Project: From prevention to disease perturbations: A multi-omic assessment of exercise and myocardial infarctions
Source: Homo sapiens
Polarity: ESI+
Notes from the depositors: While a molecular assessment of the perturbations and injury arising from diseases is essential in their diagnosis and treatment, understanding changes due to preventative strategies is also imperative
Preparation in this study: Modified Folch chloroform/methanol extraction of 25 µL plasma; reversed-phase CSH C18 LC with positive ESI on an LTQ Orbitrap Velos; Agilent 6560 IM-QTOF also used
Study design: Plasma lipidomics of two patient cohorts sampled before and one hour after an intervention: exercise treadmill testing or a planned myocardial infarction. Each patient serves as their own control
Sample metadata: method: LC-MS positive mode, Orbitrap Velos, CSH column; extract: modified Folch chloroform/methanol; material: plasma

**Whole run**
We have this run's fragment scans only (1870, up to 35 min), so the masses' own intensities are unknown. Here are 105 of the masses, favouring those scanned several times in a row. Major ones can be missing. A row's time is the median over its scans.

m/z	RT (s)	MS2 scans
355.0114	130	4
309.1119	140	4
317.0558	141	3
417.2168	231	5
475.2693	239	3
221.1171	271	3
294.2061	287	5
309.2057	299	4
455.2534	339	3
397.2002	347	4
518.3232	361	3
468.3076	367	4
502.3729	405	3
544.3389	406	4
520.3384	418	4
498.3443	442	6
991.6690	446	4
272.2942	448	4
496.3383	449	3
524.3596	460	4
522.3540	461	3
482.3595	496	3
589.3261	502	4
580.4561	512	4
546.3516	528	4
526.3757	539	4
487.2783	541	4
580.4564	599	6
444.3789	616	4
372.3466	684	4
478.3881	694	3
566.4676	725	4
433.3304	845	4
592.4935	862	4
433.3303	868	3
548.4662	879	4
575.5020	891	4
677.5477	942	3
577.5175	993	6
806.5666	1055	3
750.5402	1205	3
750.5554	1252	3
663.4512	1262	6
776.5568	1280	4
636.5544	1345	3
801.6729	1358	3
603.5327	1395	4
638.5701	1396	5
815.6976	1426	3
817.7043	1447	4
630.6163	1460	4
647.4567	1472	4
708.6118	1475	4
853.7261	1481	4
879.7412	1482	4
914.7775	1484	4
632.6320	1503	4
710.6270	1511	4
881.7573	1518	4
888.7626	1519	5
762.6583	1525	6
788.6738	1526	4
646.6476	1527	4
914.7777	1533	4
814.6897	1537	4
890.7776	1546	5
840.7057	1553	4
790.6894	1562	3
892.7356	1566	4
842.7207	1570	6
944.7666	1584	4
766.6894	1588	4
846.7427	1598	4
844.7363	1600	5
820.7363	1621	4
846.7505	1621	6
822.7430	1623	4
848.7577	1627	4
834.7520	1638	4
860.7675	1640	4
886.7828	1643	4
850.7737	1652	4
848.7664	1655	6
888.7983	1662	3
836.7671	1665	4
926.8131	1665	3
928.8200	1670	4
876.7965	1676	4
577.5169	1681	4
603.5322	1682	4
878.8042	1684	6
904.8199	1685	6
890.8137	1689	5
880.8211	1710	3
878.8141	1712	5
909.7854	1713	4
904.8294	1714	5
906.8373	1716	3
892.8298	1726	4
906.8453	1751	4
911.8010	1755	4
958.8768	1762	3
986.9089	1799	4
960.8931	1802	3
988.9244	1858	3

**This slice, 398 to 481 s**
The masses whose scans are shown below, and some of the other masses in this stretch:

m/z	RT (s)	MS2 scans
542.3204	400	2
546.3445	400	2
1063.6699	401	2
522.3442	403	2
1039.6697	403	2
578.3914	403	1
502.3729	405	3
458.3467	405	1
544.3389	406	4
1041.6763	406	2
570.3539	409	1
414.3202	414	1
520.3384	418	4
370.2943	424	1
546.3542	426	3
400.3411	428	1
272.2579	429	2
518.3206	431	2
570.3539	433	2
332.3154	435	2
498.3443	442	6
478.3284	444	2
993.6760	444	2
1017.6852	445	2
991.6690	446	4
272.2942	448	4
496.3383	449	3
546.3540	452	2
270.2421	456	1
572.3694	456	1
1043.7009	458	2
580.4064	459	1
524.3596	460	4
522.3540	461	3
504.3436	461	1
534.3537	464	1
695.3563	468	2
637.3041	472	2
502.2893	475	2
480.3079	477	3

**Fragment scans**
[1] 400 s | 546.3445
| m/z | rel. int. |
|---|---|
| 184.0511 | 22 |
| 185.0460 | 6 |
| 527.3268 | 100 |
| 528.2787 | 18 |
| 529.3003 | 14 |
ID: Best ion formula, uncertain: C28H51NO7P+. What was isolated is the M+2 isotope of that ion.

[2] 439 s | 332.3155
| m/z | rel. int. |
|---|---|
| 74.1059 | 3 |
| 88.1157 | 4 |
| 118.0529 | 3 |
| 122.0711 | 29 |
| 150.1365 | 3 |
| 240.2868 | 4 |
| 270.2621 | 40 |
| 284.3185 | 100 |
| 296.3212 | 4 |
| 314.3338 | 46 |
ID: The ion is C19H42NO3+. This scan alone may not settle the call.

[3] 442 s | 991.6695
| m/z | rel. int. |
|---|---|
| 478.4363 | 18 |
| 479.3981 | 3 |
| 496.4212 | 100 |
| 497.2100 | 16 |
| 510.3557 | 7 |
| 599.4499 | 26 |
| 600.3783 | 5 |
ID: The ion is C48H101N2O14P2+. This scan alone may not settle the call.
Fragment ions:
- m/z 478.4363 C27H61NO3P+
- m/z 600.3783 C28H60NO8P2+

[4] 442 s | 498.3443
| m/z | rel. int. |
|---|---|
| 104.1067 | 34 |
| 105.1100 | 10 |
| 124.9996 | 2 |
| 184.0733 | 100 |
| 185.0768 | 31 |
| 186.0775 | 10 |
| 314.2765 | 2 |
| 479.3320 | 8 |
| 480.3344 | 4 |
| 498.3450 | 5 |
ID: Best ion formula, uncertain: C24H51NO7P+. What was isolated is the M+2 isotope of that ion.

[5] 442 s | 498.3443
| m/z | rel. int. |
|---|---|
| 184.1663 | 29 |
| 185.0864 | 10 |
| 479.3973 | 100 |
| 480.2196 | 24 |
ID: Best ion formula, uncertain: C24H51NO7P+. What was isolated is the M+2 isotope of that ion.

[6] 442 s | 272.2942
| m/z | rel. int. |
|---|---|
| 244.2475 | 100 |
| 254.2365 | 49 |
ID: The ion is C17H38NO+. This scan alone may not settle the call. Some main peaks are unassigned, so the spectrum may be mixed.

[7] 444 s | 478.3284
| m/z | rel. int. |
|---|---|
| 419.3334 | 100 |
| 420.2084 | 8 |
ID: The ion is C24H49NO6P+. This scan alone may not settle the call.

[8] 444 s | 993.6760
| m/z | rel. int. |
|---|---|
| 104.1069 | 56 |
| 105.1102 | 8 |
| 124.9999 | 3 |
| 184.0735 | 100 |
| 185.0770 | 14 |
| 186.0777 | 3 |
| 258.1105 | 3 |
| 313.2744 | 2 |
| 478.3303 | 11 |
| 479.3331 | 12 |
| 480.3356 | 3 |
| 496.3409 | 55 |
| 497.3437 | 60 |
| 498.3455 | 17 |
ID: Best ion formula, uncertain: C48H101N2O14P2+. What was isolated is the M+2 isotope of that ion.

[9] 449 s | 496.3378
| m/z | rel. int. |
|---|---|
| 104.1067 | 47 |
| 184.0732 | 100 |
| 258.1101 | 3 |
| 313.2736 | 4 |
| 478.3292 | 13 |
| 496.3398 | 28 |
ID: [M+H]+ of LPC 16:0, C24H50NO7P (rule-based lipid annotation). Branching and the place of the chain on the backbone are not determined.
Fragment ions:
- m/z 104.1067 C5H14NO+
- m/z 184.0732 C5H15NO4P+
- m/z 478.3292 C24H49NO6P+
- m/z 496.3398 C24H51NO7P+ (precursor)

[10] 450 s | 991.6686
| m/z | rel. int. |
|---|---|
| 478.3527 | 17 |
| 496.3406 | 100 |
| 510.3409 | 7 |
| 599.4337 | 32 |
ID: Elutes with scan 9, and the two masses fit one molecule, C24H50NO7P, as [M+H]+ there and [2M+H]+ here. The ion is then C48H101N2O14P2+.
Fragment ions:
- m/z 478.3527 C28H48NO5+
- m/z 599.4337 C30H63O11+

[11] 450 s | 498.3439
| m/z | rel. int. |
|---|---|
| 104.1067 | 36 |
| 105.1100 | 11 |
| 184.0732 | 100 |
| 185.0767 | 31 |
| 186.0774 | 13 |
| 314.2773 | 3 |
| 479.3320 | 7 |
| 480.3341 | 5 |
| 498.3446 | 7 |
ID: Best ion formula, uncertain: C24H51NO7P+. What was isolated is the M+2 isotope of that ion.

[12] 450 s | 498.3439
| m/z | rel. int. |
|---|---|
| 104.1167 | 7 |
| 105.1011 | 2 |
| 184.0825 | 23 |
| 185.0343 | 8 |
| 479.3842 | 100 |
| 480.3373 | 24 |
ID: Best ion formula, uncertain: C24H51NO7P+. What was isolated is the M+2 isotope of that ion.

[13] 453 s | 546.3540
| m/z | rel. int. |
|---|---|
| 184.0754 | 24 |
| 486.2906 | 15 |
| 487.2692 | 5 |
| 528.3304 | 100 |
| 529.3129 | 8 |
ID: Best ion formula, uncertain: C28H53NO7P+. Some main peaks are unassigned, so the spectrum may be mixed.

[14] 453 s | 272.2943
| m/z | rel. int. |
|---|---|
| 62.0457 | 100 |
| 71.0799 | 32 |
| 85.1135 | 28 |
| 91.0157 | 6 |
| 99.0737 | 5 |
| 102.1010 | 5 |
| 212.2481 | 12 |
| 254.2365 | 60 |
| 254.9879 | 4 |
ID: Best ion formula, uncertain: C17H38NO+. This scan alone may not settle the call.

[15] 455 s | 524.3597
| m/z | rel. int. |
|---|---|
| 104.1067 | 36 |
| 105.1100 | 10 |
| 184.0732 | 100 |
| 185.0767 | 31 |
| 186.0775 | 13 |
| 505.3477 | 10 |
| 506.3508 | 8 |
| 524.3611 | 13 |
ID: Best ion formula, uncertain: C26H53NO7P+. What was isolated is the M+2 isotope of that ion.

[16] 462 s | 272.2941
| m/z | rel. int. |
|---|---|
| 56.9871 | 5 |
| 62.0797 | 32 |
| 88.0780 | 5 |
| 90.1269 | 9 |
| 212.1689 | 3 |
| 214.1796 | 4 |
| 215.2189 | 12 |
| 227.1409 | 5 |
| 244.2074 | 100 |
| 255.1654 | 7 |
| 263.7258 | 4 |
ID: The ion is C17H38NO+. This scan alone may not settle the call.

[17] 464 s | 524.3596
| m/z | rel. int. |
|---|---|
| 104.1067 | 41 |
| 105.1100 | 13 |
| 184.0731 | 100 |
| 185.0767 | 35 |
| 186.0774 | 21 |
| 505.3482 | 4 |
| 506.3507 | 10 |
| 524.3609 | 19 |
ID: Best ion formula, uncertain: C26H53NO7P+. What was isolated is the M+2 isotope of that ion.

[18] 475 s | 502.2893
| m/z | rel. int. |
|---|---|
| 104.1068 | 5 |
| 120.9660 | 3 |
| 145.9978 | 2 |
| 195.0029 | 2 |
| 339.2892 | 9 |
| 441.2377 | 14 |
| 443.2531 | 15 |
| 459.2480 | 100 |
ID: Probably LPE 18:1, C23H46NO7P, as [M+Na]+.
Fragment ions:
- m/z 104.1068 C5H14NO+
- m/z 339.2892 C21H39O3+
- m/z 441.2377 C21H39NaO6P+
- m/z 443.2531 C21H41NaO6P+
- m/z 459.2480 C21H41NaO7P+

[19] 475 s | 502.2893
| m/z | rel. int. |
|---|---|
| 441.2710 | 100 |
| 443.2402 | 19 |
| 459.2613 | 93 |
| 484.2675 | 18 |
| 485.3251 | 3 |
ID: The ion is C23H46NNaO7P+. This scan alone may not settle the call.

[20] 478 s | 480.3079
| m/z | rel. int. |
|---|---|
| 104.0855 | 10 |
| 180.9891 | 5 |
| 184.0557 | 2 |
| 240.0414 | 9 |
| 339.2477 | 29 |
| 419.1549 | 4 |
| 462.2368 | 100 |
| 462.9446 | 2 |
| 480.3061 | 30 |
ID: Comes out with scan 18, and the two masses fit one molecule, C23H46NO7P, as [M+Na]+ there and [M+H]+ here. That would make the ion C23H47NO7P+.

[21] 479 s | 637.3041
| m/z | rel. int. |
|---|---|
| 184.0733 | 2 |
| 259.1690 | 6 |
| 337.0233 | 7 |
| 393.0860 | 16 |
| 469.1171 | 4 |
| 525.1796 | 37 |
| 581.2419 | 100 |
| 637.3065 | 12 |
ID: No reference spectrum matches. Tentative formulas, best first: C29H49O15+ 0.89. Top candidate: [M+H]+ of C29H48O15. Assuming C29H49O15+: fragment formulas: 581.2419 C25H41O15+, 525.1796 C21H33O15+, 469.1171 C17H25O15+, 393.0860 C11H21O15+, 259.1690 C17H23O2+. Losses from the precursor: C4H8 to 581.2419.

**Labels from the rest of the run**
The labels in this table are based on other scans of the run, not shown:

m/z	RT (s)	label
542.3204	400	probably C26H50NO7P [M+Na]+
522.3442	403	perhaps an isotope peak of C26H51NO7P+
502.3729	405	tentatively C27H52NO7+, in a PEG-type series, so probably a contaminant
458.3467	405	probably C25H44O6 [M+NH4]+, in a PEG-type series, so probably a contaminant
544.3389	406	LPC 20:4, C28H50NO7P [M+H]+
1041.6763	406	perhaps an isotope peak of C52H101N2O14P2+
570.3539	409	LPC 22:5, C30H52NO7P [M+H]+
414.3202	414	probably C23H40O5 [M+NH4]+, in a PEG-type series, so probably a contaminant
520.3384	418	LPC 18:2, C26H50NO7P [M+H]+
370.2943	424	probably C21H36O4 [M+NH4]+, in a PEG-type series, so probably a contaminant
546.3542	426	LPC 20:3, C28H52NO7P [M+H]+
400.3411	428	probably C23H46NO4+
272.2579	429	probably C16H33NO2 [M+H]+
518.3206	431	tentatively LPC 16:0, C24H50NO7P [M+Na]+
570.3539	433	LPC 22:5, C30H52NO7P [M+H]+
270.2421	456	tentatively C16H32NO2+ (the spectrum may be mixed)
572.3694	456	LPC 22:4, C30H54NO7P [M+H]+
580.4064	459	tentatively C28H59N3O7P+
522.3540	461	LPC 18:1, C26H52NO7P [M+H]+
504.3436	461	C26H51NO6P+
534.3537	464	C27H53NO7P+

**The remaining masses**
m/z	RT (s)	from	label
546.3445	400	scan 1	perhaps an isotope peak of C28H51NO7P+
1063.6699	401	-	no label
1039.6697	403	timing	probably [2M+H]+ of the molecule that gives 542.3204 (C26H50NO7P)
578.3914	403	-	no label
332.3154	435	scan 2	probably C19H42NO3+
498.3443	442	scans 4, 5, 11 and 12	perhaps an isotope peak of C24H51NO7P+
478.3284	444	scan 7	probably C24H49NO6P+
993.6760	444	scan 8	perhaps an isotope peak of C48H101N2O14P2+
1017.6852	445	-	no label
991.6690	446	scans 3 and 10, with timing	probably [2M+H]+ of the molecule that gives 496.3383 (LPC 16:0)
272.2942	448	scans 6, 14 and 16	probably C17H38NO+ (the spectrum may be mixed)
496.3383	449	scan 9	LPC 16:0, C24H50NO7P [M+H]+
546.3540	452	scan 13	tentatively C28H53NO7P+ (the spectrum may be mixed)
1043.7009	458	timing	probably [2M+H]+ of the molecule that gives 522.3540 (LPC 18:1)
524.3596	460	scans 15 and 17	perhaps an isotope peak of C26H53NO7P+
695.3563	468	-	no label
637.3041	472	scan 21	no label
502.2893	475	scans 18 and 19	likely LPE 18:1, C23H46NO7P [M+Na]+
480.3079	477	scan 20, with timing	probably [M+H]+ of the molecule that gives 502.2893 (likely LPE 18:1)

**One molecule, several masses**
- At 400 s, 2 masses probably come from one molecule, C26H50NO7P: 542.3204 [M+Na]+ and 1039.6697 [2M+H]+.
- At 449 s, 2 masses probably come from one molecule, LPC 16:0 (C24H50NO7P): 496.3383 [M+H]+ and 991.6690 [2M+H]+.
- At 461 s, 2 masses probably come from one molecule, LPC 18:1 (C26H52NO7P): 522.3540 [M+H]+ and 1043.7009 [2M+H]+.
- At 475 s, 2 masses probably come from one molecule, likely LPE 18:1 (C23H46NO7P): 502.2893 [M+Na]+ and 480.3079 [M+H]+.